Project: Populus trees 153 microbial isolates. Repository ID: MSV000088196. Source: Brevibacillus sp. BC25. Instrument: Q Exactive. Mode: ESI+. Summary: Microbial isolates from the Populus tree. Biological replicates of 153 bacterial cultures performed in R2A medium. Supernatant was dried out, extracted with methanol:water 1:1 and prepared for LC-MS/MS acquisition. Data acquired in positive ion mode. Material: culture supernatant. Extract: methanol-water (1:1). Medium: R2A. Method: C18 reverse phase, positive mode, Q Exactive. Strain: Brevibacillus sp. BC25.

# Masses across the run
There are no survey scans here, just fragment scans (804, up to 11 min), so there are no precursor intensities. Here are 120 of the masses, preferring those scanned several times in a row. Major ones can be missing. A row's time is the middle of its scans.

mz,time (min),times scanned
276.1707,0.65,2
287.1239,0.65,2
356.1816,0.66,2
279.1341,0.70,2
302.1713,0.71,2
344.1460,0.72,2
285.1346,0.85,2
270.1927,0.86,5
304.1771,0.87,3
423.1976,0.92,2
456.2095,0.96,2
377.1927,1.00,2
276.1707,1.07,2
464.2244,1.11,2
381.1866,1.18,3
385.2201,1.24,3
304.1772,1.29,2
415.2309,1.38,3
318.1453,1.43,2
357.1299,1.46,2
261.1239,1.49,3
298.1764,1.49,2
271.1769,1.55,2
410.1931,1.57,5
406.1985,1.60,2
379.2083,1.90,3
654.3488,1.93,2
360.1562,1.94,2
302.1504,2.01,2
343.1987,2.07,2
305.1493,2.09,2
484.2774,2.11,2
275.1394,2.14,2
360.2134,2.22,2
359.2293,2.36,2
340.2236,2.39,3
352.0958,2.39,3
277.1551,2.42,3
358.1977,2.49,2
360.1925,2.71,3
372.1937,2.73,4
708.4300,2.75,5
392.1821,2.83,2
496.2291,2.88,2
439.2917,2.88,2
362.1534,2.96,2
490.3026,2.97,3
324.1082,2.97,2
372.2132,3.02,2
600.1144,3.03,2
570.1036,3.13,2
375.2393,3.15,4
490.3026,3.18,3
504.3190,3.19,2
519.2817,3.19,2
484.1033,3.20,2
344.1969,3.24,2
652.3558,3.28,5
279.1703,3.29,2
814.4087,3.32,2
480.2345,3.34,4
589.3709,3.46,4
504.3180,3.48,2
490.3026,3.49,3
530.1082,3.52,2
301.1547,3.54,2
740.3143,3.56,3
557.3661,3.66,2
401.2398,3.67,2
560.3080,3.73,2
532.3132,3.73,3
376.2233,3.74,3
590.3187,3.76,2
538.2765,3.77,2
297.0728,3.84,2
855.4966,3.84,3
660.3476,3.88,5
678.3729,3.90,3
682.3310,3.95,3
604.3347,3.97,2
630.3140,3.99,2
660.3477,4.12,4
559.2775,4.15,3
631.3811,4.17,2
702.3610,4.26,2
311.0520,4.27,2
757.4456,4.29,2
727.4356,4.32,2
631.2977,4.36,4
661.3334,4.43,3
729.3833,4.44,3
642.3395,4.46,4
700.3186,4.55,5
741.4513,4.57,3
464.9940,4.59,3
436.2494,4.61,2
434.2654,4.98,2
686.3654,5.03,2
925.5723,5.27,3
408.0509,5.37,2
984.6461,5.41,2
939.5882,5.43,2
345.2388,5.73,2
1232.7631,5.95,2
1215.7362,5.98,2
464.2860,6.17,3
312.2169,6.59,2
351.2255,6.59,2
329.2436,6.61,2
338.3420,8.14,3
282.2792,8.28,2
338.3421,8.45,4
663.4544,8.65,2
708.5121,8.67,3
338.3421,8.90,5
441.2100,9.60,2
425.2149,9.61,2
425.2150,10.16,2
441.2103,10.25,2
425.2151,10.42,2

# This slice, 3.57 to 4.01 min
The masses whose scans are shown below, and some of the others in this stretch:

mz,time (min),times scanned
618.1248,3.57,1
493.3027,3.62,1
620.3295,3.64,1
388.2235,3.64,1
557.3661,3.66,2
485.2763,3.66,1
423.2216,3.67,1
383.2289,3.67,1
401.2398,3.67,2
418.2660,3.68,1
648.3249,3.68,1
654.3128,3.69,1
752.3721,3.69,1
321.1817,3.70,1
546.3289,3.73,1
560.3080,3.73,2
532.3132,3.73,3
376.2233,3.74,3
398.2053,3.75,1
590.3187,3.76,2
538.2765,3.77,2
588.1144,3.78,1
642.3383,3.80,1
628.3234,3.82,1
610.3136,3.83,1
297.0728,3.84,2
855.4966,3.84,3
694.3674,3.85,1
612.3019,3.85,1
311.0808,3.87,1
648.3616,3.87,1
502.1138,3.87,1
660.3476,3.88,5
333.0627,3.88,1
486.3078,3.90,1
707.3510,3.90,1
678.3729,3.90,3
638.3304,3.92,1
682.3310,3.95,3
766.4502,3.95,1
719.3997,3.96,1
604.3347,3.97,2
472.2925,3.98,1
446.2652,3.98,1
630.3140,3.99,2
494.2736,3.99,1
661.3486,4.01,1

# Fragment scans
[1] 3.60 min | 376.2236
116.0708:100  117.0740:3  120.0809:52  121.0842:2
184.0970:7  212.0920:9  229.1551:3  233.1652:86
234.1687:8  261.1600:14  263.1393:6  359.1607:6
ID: Likely formula C20H29N3O4 ([M+H]+, ion C20H30N3O4+). Likely class: Carboxylic acids and derivatives.
Annotated peaks:
- m/z 116.0708 C5H10NO2+
- m/z 184.0970 C9H14NO3+
- m/z 212.0920 C10H14NO4+
- m/z 233.1652 C14H21N2O+
- m/z 261.1600 C15H21N2O2+
- m/z 263.1393 C14H19N2O3+
Possible structures for C20H29N3O4 [M+H]+ (probability):
- Phe-Ile-Pro, CCC(C)C(NC(=O)C(N)Cc1ccccc1)C(=O)N1CCCC1C(=O)O, p=0.09
- Phe-Leu-Pro, CC(C)CC(NC(=O)C(N)Cc1ccccc1)C(=O)N1CCCC1C(=O)O, p=0.06
- other, p=0.85

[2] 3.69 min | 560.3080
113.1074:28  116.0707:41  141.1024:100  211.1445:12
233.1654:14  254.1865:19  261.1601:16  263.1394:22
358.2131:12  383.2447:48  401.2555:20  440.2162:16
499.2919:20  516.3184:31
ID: Likely formula C28H41N5O7 ([M+H]+, ion C28H42N5O7+).
Annotated peaks:
- m/z 113.1074 C6H13N2+
- m/z 116.0707 C5H10NO2+
- m/z 141.1024 C7H13N2O+
- m/z 211.1445 C11H19N2O2+
- m/z 233.1654 C14H21N2O+
- m/z 254.1865 C13H24N3O2+
- m/z 261.1601 C15H21N2O2+
- m/z 263.1394 C14H19N2O3+
- m/z 358.2131 C20H28N3O3+
- m/z 401.2555 C22H33N4O3+
- m/z 499.2919 C27H39N4O5+ (loss of CH3NO2)
- m/z 516.3184 C27H42N5O5+ (loss of CO2)

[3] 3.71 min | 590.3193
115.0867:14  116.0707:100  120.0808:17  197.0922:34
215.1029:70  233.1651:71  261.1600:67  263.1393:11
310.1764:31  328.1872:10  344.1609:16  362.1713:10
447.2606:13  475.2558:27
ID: Likely formula C29H43N5O8 ([M+H]+, ion C29H44N5O8+).
Annotated peaks:
- m/z 115.0867 C5H11N2O+
- m/z 116.0707 C5H10NO2+
- m/z 197.0922 C9H13N2O3+
- m/z 215.1029 C9H15N2O4+
- m/z 233.1651 C14H21N2O+
- m/z 261.1600 C15H21N2O2+
- m/z 263.1393 C14H19N2O3+
- m/z 310.1764 C15H24N3O4+
- m/z 328.1872 C15H26N3O5+
- m/z 344.1609 C18H22N3O4+
- m/z 362.1713 C18H24N3O5+
- m/z 447.2606 C23H35N4O5+
- m/z 475.2558 C24H35N4O6+

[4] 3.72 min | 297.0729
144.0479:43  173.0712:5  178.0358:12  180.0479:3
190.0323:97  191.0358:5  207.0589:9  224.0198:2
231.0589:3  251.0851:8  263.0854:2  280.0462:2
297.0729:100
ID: Likely OCC1CSC(C2CSC(c3ccccc3O)=N2)N1 (C13H16N2O2S2, [M+H]+).
Annotated peaks:
- m/z 144.0479 C6H10NOS+
- m/z 173.0712 C10H9N2O+
- m/z 178.0358 C6H12NOS2+
- m/z 190.0323 C10H8NOS+
- m/z 207.0589 C10H11N2OS+ (loss of C3H6OS)
- m/z 251.0851 C12H15N2O2S+ (loss of CH2S)
- m/z 297.0729 C13H17N2O2S2+ precursor
Possible structures for C13H16N2O2S2 [M+H]+ (probability):
- OCC1CSC(C2CSC(c3ccccc3O)=N2)N1, p=0.78
- other, p=0.22

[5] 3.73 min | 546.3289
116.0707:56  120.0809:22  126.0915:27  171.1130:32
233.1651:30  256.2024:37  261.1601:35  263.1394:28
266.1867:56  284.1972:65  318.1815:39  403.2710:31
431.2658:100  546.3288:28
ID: Ion formula probably C28H44N5O6+.
Annotated peaks:
- m/z 116.0707 C5H10NO2+
- m/z 126.0915 C7H12NO+
- m/z 171.1130 C8H15N2O2+
- m/z 233.1651 C14H21N2O+
- m/z 256.2024 C13H26N3O2+
- m/z 261.1601 C15H21N2O2+
- m/z 263.1394 C14H19N2O3+
- m/z 266.1867 C14H24N3O2+
- m/z 284.1972 C14H26N3O3+
- m/z 318.1815 C17H24N3O3+
- m/z 403.2710 C22H35N4O3+
- m/z 431.2658 C23H35N4O4+
- m/z 546.3288 C28H44N5O6+ precursor
Possible structures for C28H43N5O6 [M+H]+ (probability):
- CC(C)CC(NC(=O)C(Cc1ccccc1)NC(=O)C(NC(=O)C(C)N)C(C)C)C(=O)N1CCCC1C(=O)O (in silico), p=0.08
- CC(C)CC(NC(=O)C(NC(=O)C(C)NC(=O)C(N)Cc1ccccc1)C(C)C)C(=O)N1CCCC1C(=O)O (in silico), p=0.04
- other, p=0.88

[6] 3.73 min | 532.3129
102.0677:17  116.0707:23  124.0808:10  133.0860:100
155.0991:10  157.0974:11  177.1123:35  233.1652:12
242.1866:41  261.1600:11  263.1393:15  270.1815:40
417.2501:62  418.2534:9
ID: Likely formula C27H41N5O6 ([M+H]+, ion C27H42N5O6+).
Annotated peaks:
- m/z 116.0707 C5H10NO2+
- m/z 157.0974 C7H13N2O2+
- m/z 233.1652 C14H21N2O+
- m/z 242.1866 C12H24N3O2+
- m/z 261.1600 C15H21N2O2+
- m/z 263.1393 C14H19N2O3+
- m/z 270.1815 C13H24N3O3+
- m/z 417.2501 C22H33N4O4+

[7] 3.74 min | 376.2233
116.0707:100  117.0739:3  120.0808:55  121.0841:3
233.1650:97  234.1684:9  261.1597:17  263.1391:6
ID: Likely formula C20H29N3O4 ([M+H]+, ion C20H30N3O4+).
Annotated peaks:
- m/z 116.0707 C5H10NO2+
- m/z 233.1650 C14H21N2O+
- m/z 261.1597 C15H21N2O2+
- m/z 263.1391 C14H19N2O3+
Possible structures for C20H29N3O4 [M+H]+ (probability):
- Phe-Ile-Pro, CCC(C)C(NC(=O)C(N)Cc1ccccc1)C(=O)N1CCCC1C(=O)O, p=0.09
- Phe-Leu-Pro, CC(C)CC(NC(=O)C(N)Cc1ccccc1)C(=O)N1CCCC1C(=O)O, p=0.06
- other, p=0.85

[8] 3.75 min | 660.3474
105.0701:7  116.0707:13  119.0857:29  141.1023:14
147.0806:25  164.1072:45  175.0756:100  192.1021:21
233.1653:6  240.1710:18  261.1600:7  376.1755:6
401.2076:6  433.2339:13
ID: Fragments with one fitting formula: 164.1072 C10H14NO+, 141.1023 C7H13N2O+, 119.0857 C9H11+, 116.0707 C5H10NO2+, 105.0701 C8H9+.

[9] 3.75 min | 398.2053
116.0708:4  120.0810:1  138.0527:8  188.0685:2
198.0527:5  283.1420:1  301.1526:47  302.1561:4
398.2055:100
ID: Elutes with scan 1, and the two masses fit one molecule, C20H29N3O4, as [M+H]+ there and [M+Na]+ here. [M+Na]+ of C20H29N3O4; a weak lead is Phe-Leu-Pro, CC(C)CC(NC(=O)C(N)Cc1ccccc1)C(=O)N1CCCC1C(=O)O or something close to it. Likely class: Carboxylic acids and derivatives.
Annotated peaks:
- m/z 116.0708 C5H10NO2+
- m/z 138.0527 C5H9NNaO2+
- m/z 198.0527 C10H9NNaO2+
- m/z 301.1526 C15H22N2NaO3+ (loss of C5H7NO)
- m/z 398.2055 C20H29N3NaO4+ precursor
Possible structures for C20H29N3O4 [M+Na]+ (probability):
- Phe-Ile-Pro, CCC(C)C(NC(=O)C(N)Cc1ccccc1)C(=O)N1CCCC1C(=O)O, p=0.10
- Phe-Leu-Pro, CC(C)CC(NC(=O)C(N)Cc1ccccc1)C(=O)N1CCCC1C(=O)O, p=0.10
- other, p=0.80

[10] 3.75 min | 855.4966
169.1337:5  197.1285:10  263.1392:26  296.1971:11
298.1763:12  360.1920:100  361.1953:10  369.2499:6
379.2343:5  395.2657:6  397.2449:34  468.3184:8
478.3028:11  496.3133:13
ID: [M+H]+ of C43H66N8O10; a weak lead is CC(C)C(NC(=O)C(NC(=O)C1CCCN1C(=O)C(N)C(C)O)C(C)C)C(=O)NC(C(=O)N1CCCC1C(=O)N1CCCC1C(=O)NC(Cc1ccccc1)C(=O)O)C(C)C or something close to it.
Annotated peaks:
- m/z 169.1337 C9H17N2O+
- m/z 197.1285 C10H17N2O2+
- m/z 263.1392 C14H19N2O3+
- m/z 296.1971 C15H26N3O3+
- m/z 298.1763 C14H24N3O4+

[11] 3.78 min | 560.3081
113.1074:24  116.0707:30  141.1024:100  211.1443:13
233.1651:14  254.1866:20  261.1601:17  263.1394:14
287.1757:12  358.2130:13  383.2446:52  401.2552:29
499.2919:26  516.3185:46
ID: Likely formula C28H41N5O7 ([M+H]+, ion C28H42N5O7+).
Annotated peaks:
- m/z 113.1074 C6H13N2+
- m/z 116.0707 C5H10NO2+
- m/z 141.1024 C7H13N2O+
- m/z 211.1443 C11H19N2O2+
- m/z 233.1651 C14H21N2O+
- m/z 254.1866 C13H24N3O2+
- m/z 261.1601 C15H21N2O2+
- m/z 263.1394 C14H19N2O3+
- m/z 287.1757 C17H23N2O2+
- m/z 358.2130 C20H28N3O3+
- m/z 499.2919 C27H39N4O5+ (loss of CH3NO2)
- m/z 516.3185 C27H42N5O5+ (loss of CO2)

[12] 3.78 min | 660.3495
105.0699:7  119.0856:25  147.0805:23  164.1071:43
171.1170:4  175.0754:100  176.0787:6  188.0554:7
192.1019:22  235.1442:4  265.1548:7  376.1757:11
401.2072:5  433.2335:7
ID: Candidate ion formulas, none certain: C34H50N3O10+ 0.14. Fragments with one fitting formula: 164.1071 C10H14NO+, 119.0856 C9H11+, 105.0699 C8H9+.

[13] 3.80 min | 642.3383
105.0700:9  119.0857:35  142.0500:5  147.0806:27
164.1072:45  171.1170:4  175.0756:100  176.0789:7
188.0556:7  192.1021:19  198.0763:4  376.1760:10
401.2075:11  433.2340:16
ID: Candidate ion formulas, none certain: C34H48N3O9+ 0.40. Fragments with one fitting formula: 164.1072 C10H14NO+, 119.0857 C9H11+, 105.0700 C8H9+.

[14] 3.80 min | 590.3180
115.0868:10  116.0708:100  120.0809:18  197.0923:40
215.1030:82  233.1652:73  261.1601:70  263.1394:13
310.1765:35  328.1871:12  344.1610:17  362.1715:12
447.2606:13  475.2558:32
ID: Likely formula C29H43N5O8 ([M+H]+, ion C29H44N5O8+).
Annotated peaks:
- m/z 115.0868 C5H11N2O+
- m/z 116.0708 C5H10NO2+
- m/z 197.0923 C9H13N2O3+
- m/z 215.1030 C9H15N2O4+
- m/z 233.1652 C14H21N2O+
- m/z 261.1601 C15H21N2O2+
- m/z 263.1394 C14H19N2O3+
- m/z 310.1765 C15H24N3O4+
- m/z 328.1871 C15H26N3O5+
- m/z 344.1610 C18H22N3O4+
- m/z 362.1715 C18H24N3O5+
- m/z 447.2606 C23H35N4O5+
- m/z 475.2558 C24H35N4O6+

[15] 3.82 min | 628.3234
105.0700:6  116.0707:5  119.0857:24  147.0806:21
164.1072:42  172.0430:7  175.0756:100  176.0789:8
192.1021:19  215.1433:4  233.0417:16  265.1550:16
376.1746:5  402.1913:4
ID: Ion formula probably C33H46N3O9+.
Annotated peaks:
- m/z 105.0700 C8H9+
- m/z 116.0707 C5H10NO2+
- m/z 119.0857 C9H11+
- m/z 147.0806 C10H11O+
- m/z 164.1072 C10H14NO+
- m/z 175.0756 C11H11O2+
- m/z 192.1021 C11H14NO2+
- m/z 215.1433 C15H19O+
- m/z 265.1550 C14H21N2O3+
- m/z 376.1746 C20H26NO6+

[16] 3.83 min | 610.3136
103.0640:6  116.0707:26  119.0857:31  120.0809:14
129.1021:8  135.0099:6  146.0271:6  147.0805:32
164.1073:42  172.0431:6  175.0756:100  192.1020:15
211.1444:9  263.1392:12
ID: Candidate ion formulas, none certain: C34H48N3O3S2+ 0.13. Fragments with one fitting formula: 164.1073 C10H14NO+, 129.1021 C6H13N2O+, 119.0857 C9H11+, 116.0707 C5H10NO2+.

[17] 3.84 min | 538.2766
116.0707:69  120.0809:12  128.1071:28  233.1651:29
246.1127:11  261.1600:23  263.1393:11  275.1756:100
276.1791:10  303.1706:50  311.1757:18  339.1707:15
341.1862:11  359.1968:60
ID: Likely formula C26H39N3O9 ([M+H]+, ion C26H40N3O9+). Likely class: Carboxylic acids and derivatives.
Annotated peaks:
- m/z 116.0707 C5H10NO2+
- m/z 128.1071 C7H14NO+
- m/z 233.1651 C14H21N2O+
- m/z 246.1127 C14H16NO3+
- m/z 261.1600 C15H21N2O2+
- m/z 263.1393 C14H19N2O3+
- m/z 275.1756 C16H23N2O2+
- m/z 303.1706 C17H23N2O3+
- m/z 311.1757 C19H23N2O2+
- m/z 341.1862 C20H25N2O3+
- m/z 359.1968 C20H27N2O4+

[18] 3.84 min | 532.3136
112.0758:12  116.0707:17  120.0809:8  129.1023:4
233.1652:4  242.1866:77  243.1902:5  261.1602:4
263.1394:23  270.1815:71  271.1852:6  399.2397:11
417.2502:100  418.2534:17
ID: Likely formula C27H41N5O6 ([M+H]+, ion C27H42N5O6+).
Annotated peaks:
- m/z 112.0758 C6H10NO+
- m/z 116.0707 C5H10NO2+
- m/z 129.1023 C6H13N2O+
- m/z 242.1866 C12H24N3O2+
- m/z 261.1602 C15H21N2O2+
- m/z 263.1394 C14H19N2O3+
- m/z 270.1815 C13H24N3O3+
- m/z 399.2397 C22H31N4O3+
- m/z 417.2502 C22H33N4O4+

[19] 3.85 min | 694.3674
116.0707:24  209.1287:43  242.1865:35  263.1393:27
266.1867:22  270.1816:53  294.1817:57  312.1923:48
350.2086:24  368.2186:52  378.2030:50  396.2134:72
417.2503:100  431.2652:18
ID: Fragments with one fitting formula: 116.0707 C5H10NO2+.

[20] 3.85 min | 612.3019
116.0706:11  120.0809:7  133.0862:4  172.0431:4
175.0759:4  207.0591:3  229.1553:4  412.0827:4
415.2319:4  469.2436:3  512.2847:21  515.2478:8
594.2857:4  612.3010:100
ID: Likely formula C29H43N5O8 ([M+Na]+, ion C29H43N5NaO8+). This ion alone may not settle the call.
Annotated peaks:
- m/z 116.0706 C5H10NO2+
- m/z 175.0759 C11H11O2+
- m/z 207.0591 C4H12N2NaO6+
- m/z 229.1553 C11H21N2O3+
- m/z 512.2847 C25H39N5NaO5+
- m/z 515.2478 C24H36N4NaO7+ (loss of C5H7NO)
- m/z 612.3010 C29H43N5NaO8+ precursor

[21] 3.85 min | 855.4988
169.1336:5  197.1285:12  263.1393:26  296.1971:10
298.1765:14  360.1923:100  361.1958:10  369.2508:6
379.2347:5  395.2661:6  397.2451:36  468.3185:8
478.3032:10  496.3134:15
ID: [M+H]+ of C43H66N8O10; a weak lead is CC(C)C(NC(=O)C(NC(=O)C1CCCN1C(=O)C(N)C(C)O)C(C)C)C(=O)NC(C(=O)N1CCCC1C(=O)N1CCCC1C(=O)NC(Cc1ccccc1)C(=O)O)C(C)C or something close to it. Likely class: Polypeptides.
Annotated peaks:
- m/z 169.1336 C9H17N2O+
- m/z 197.1285 C10H17N2O2+
- m/z 263.1393 C14H19N2O3+
- m/z 296.1971 C15H26N3O3+
- m/z 298.1765 C14H24N3O4+

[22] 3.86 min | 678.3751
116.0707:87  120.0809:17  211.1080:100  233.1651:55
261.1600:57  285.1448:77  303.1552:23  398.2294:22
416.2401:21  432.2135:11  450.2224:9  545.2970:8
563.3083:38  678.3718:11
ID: Fragments with one fitting formula: 116.0707 C5H10NO2+.

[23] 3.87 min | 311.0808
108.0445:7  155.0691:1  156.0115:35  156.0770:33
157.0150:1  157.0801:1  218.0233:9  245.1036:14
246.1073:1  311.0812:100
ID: Putatively Sulfadimethoxine (C12H14N4O4S, [M+H]+): COc1cc(NS(=O)(=O)c2ccc(N)cc2)nc(OC)n1 Isomers are not excluded.
Annotated peaks:
- m/z 108.0445 C6H6NO+
- m/z 156.0115 C6H6NO2S+ (*S(=O)(=O)c1ccc(N)cc1)
- m/z 156.0770 C6H10N3O2+ (*Nc1cc(OC)nc(OC)n1)
- m/z 218.0233 C6H8N3O4S+ (*S(=O)(=O)Nc1cc(OC)nc(OC)n1)
- m/z 245.1036 C12H13N4O2+ (loss of H2O2S)
- m/z 311.0812 C12H15N4O4S+ precursor

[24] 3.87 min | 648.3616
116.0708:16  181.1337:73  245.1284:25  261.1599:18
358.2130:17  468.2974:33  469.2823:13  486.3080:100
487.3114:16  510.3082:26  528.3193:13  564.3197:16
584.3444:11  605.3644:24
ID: Neutral losses: CH2O2 + H2O to 584.3444, C6H10O5 to 486.3080, C6H12O6 to 468.2974. Fragments with one fitting formula: 116.0708 C5H10NO2+.

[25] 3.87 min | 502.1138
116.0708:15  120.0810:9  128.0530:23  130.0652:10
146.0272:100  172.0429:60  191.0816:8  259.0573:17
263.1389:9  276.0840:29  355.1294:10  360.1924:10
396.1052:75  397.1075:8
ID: Fragments with one fitting formula: 130.0652 C9H8N+, 116.0708 C5H10NO2+.

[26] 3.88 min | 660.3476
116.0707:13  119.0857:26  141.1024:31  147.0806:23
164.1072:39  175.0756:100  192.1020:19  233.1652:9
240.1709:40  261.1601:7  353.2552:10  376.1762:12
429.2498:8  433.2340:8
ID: Fragments with one fitting formula: 164.1072 C10H14NO+, 141.1024 C7H13N2O+, 119.0857 C9H11+, 116.0707 C5H10NO2+.

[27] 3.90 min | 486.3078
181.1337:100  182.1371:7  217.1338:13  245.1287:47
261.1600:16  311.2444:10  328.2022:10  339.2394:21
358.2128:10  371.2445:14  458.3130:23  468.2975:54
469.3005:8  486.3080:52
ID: Likely formula C26H39N5O4 ([M+H]+, ion C26H40N5O4+). Likely class: Carboxylic acids and derivatives.
Annotated peaks:
- m/z 181.1337 C10H17N2O+
- m/z 217.1338 C13H17N2O+
- m/z 245.1287 C14H17N2O2+
- m/z 261.1600 C15H21N2O2+
- m/z 311.2444 C16H31N4O2+
- m/z 328.2022 C19H26N3O2+
- m/z 339.2394 C17H31N4O3+
- m/z 358.2128 C20H28N3O3+
- m/z 371.2445 C21H31N4O2+
- m/z 458.3130 C25H40N5O3+ (loss of CO)
- m/z 468.2975 C26H38N5O3+ (loss of H2O)
- m/z 486.3080 C26H40N5O4+ precursor

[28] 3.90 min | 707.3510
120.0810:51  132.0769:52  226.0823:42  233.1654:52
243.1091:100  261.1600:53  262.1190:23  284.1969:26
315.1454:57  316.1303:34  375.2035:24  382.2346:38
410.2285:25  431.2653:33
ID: Likely formula C35H46N8O8 ([M+H]+, ion C35H47N8O8+).
Annotated peaks:
- m/z 132.0769 C4H10N3O2+
- m/z 226.0823 C9H12N3O4+
- m/z 233.1654 C14H21N2O+
- m/z 243.1091 C9H15N4O4+
- m/z 261.1600 C15H21N2O2+
- m/z 262.1190 C13H16N3O3+
- m/z 284.1969 C14H26N3O3+
- m/z 315.1454 C16H19N4O3+
- m/z 410.2285 C20H32N3O6+

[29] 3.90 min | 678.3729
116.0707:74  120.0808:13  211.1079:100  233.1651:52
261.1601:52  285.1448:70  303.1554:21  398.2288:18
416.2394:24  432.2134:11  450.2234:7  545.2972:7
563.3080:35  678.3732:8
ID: Fragments with one fitting formula: 116.0707 C5H10NO2+.

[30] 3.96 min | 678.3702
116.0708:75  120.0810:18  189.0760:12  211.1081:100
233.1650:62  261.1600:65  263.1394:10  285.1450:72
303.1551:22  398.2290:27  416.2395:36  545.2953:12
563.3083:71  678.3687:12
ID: Fragments with one fitting formula: 116.0708 C5H10NO2+.

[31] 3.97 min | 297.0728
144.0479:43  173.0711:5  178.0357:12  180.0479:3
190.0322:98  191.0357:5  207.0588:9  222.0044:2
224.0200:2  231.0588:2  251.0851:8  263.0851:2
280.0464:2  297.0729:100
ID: Likely OCC1CSC(C2CSC(c3ccccc3O)=N2)N1 (C13H16N2O2S2, [M+H]+). Likely class: Phenols.
Annotated peaks:
- m/z 144.0479 C6H10NOS+
- m/z 173.0711 C10H9N2O+
- m/z 178.0357 C6H12NOS2+
- m/z 190.0322 C10H8NOS+
- m/z 207.0588 C10H11N2OS+ (loss of C3H6OS)
- m/z 251.0851 C12H15N2O2S+ (loss of CH2S)
- m/z 297.0729 C13H17N2O2S2+ precursor
Possible structures for C13H16N2O2S2 [M+H]+ (probability):
- OCC1CSC(C2CSC(c3ccccc3O)=N2)N1, p=0.78
- other, p=0.22

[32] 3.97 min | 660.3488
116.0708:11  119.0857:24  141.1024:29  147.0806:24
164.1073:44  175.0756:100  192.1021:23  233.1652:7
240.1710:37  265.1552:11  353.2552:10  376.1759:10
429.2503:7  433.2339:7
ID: Candidate ion formulas, none certain: C34H50N3O10+ 0.14. Fragments with one fitting formula: 164.1073 C10H14NO+, 141.1024 C7H13N2O+, 119.0857 C9H11+, 116.0708 C5H10NO2+.

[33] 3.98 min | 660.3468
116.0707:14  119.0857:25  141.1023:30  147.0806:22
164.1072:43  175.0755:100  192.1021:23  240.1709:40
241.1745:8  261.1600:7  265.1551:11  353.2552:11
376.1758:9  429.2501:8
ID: Fragments with one fitting formula: 164.1072 C10H14NO+, 141.1023 C7H13N2O+, 119.0857 C9H11+, 116.0707 C5H10NO2+.

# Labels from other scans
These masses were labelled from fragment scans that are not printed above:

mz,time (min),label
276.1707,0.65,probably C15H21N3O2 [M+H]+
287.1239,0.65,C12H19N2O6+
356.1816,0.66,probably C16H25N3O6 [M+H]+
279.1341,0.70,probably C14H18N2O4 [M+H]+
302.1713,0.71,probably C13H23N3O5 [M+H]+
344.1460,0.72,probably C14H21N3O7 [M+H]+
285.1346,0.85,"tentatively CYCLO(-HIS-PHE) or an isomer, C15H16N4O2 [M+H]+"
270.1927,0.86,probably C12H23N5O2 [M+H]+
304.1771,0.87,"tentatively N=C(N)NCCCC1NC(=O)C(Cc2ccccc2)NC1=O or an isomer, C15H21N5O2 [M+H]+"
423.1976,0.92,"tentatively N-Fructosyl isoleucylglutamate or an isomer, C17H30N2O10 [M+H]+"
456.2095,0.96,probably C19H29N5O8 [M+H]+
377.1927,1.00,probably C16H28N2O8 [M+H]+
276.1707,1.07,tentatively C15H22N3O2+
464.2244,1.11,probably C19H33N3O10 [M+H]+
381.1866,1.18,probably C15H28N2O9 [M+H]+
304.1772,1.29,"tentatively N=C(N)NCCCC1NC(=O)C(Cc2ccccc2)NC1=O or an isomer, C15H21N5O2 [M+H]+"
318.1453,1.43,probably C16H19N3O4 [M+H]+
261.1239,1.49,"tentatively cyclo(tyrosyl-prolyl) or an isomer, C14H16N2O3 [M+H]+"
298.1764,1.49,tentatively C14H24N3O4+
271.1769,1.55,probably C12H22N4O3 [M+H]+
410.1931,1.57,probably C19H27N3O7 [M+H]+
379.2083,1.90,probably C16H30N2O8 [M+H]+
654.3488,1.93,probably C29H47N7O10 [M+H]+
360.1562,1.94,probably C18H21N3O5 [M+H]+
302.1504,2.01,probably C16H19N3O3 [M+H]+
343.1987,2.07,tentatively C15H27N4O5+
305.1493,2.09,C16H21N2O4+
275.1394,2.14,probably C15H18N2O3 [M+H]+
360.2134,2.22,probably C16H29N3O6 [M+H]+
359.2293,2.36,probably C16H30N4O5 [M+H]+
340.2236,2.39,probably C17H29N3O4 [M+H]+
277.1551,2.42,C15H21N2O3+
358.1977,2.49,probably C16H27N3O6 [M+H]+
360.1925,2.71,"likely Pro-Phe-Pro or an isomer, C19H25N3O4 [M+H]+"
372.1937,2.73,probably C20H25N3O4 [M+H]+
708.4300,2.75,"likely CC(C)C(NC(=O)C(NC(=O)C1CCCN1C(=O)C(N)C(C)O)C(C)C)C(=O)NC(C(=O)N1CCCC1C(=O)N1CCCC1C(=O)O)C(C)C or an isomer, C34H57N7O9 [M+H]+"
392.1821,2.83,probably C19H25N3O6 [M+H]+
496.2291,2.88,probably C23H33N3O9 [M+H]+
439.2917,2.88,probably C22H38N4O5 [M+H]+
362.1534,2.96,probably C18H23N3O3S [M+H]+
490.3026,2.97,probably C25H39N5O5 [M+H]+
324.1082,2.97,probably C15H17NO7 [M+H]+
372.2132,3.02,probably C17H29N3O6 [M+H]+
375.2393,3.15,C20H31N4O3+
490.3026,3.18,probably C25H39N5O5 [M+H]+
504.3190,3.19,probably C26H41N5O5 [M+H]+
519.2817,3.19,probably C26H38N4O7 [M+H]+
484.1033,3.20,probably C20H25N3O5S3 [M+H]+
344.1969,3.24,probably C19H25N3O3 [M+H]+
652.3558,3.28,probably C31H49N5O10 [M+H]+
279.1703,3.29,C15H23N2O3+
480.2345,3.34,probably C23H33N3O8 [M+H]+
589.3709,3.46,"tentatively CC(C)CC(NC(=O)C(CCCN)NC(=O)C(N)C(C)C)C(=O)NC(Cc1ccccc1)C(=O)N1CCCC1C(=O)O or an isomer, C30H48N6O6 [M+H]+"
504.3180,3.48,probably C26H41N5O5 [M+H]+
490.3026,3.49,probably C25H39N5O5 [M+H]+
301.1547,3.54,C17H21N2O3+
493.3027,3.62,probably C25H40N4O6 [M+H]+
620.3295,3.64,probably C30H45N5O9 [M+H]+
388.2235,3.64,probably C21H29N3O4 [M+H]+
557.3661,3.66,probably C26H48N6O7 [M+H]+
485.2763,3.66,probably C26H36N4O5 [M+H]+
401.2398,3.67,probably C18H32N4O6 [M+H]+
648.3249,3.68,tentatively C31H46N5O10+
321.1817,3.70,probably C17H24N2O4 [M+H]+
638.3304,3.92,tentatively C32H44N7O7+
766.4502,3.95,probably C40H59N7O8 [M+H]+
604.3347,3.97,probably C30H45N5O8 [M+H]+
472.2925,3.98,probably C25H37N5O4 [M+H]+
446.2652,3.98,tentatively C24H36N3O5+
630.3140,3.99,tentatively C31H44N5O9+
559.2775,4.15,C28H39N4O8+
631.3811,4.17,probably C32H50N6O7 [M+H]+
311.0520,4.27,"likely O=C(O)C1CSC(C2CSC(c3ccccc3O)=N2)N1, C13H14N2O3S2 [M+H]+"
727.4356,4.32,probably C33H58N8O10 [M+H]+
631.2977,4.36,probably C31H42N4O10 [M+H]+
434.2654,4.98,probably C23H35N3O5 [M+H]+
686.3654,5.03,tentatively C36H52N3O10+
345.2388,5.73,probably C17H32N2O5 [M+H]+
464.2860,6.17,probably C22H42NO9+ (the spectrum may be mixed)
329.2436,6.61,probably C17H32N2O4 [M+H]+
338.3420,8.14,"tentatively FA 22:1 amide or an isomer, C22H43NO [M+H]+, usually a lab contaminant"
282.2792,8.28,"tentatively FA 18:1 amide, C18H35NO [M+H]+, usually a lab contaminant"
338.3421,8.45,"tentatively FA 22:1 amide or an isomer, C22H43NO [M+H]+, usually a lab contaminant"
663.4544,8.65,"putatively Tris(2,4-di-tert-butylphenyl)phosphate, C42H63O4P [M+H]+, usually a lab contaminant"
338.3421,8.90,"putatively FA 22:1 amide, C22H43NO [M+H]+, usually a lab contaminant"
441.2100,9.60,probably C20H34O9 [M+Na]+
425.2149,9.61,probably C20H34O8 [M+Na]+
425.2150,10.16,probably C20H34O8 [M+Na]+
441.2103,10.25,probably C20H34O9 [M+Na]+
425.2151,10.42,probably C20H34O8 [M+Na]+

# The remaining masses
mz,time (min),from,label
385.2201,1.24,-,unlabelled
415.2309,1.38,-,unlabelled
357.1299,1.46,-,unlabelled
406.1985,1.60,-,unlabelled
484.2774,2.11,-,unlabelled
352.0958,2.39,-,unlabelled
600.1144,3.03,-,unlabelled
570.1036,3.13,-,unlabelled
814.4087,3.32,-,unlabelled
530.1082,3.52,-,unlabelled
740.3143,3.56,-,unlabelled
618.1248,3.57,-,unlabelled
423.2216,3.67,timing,probably [M+Na]+ of the molecule that gives 401.2398 (C18H32N4O6)
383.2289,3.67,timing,probably [M+H-H2O]+ of the molecule that gives 401.2398 (C18H32N4O6)
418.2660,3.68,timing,probably [M+NH4]+ of the molecule that gives 401.2398 (C18H32N4O6)
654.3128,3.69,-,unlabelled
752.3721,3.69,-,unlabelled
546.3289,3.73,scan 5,tentatively C28H44N5O6+
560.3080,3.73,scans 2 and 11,probably C28H41N5O7 [M+H]+
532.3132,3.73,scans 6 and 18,probably C27H41N5O6 [M+H]+
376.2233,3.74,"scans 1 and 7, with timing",probably [M+H]+ of the molecule that gives 398.2053 (tentatively Phe-Leu-Pro or an isomer)
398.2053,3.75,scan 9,"tentatively Phe-Leu-Pro or an isomer, C20H29N3O4 [M+Na]+"
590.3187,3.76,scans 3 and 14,probably C29H43N5O8 [M+H]+
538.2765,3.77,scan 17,probably C26H39N3O9 [M+H]+
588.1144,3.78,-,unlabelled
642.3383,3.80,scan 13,unlabelled
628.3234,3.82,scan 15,tentatively C33H46N3O9+
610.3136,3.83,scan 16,unlabelled
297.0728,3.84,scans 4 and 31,"likely OCC1CSC(C2CSC(c3ccccc3O)=N2)N1, C13H16N2O2S2 [M+H]+"
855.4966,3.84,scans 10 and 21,"tentatively CC(C)C(NC(=O)C(NC(=O)C1CCCN1C(=O)C(N)C(C)O)C(C)C)C(=O)NC(C(=O)N1CCCC1C(=O)N1CCCC1C(=O)NC(Cc1ccccc1)C(=O)O)C(C)C or an isomer, C43H66N8O10 [M+H]+"
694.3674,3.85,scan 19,unlabelled
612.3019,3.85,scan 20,probably C29H43N5O8 [M+Na]+
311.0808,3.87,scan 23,"putatively Sulfadimethoxine, C12H14N4O4S [M+H]+, often an added standard"
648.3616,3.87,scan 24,unlabelled
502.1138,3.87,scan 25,unlabelled
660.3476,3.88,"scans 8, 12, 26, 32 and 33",unlabelled
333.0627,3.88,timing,"probably [M+Na]+ of the molecule that gives 311.0808 (putatively Sulfadimethoxine), often an added standard"
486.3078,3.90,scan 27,probably C26H39N5O4 [M+H]+
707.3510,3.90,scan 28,probably C35H46N8O8 [M+H]+
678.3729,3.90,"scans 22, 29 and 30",unlabelled
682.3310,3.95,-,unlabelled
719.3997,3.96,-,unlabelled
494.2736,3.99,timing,probably [M+Na]+ of the molecule that gives 472.2925 (C25H37N5O4)
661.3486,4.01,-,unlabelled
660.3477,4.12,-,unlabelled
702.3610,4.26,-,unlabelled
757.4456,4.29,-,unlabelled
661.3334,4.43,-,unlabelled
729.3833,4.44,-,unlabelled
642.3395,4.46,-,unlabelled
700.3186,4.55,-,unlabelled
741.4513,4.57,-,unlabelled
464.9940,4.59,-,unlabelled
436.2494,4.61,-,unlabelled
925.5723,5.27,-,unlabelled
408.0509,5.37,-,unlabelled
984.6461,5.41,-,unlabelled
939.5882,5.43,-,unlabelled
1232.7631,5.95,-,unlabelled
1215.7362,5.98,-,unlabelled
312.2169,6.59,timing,probably [M+H-NH3]+ of the molecule that gives 329.2436 (C17H32N2O4)
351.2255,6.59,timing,probably [M+Na]+ of the molecule that gives 329.2436 (C17H32N2O4)
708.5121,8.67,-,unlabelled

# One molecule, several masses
- At 3.67 min, 4 masses probably come from one molecule, C18H32N4O6: 401.2398 [M+H]+, 423.2216 [M+Na]+, 418.2660 [M+NH4]+ and 383.2289 [M+H-H2O]+.
- At 3.75 min, 2 masses probably come from one molecule, tentatively Phe-Leu-Pro or an isomer (C20H29N3O4): 398.2053 [M+Na]+ and 376.2233 [M+H]+.
- At 3.87 min, 2 masses probably come from one molecule, putatively Sulfadimethoxine (C12H14N4O4S), often an added standard: 311.0808 [M+H]+ and 333.0627 [M+Na]+.
- At 3.98 min, 2 masses probably come from one molecule, C25H37N5O4: 472.2925 [M+H]+ and 494.2736 [M+Na]+.
- At 6.61 min, 3 masses probably come from one molecule, C17H32N2O4: 329.2436 [M+H]+, 351.2255 [M+Na]+ and 312.2169 [M+H-NH3]+.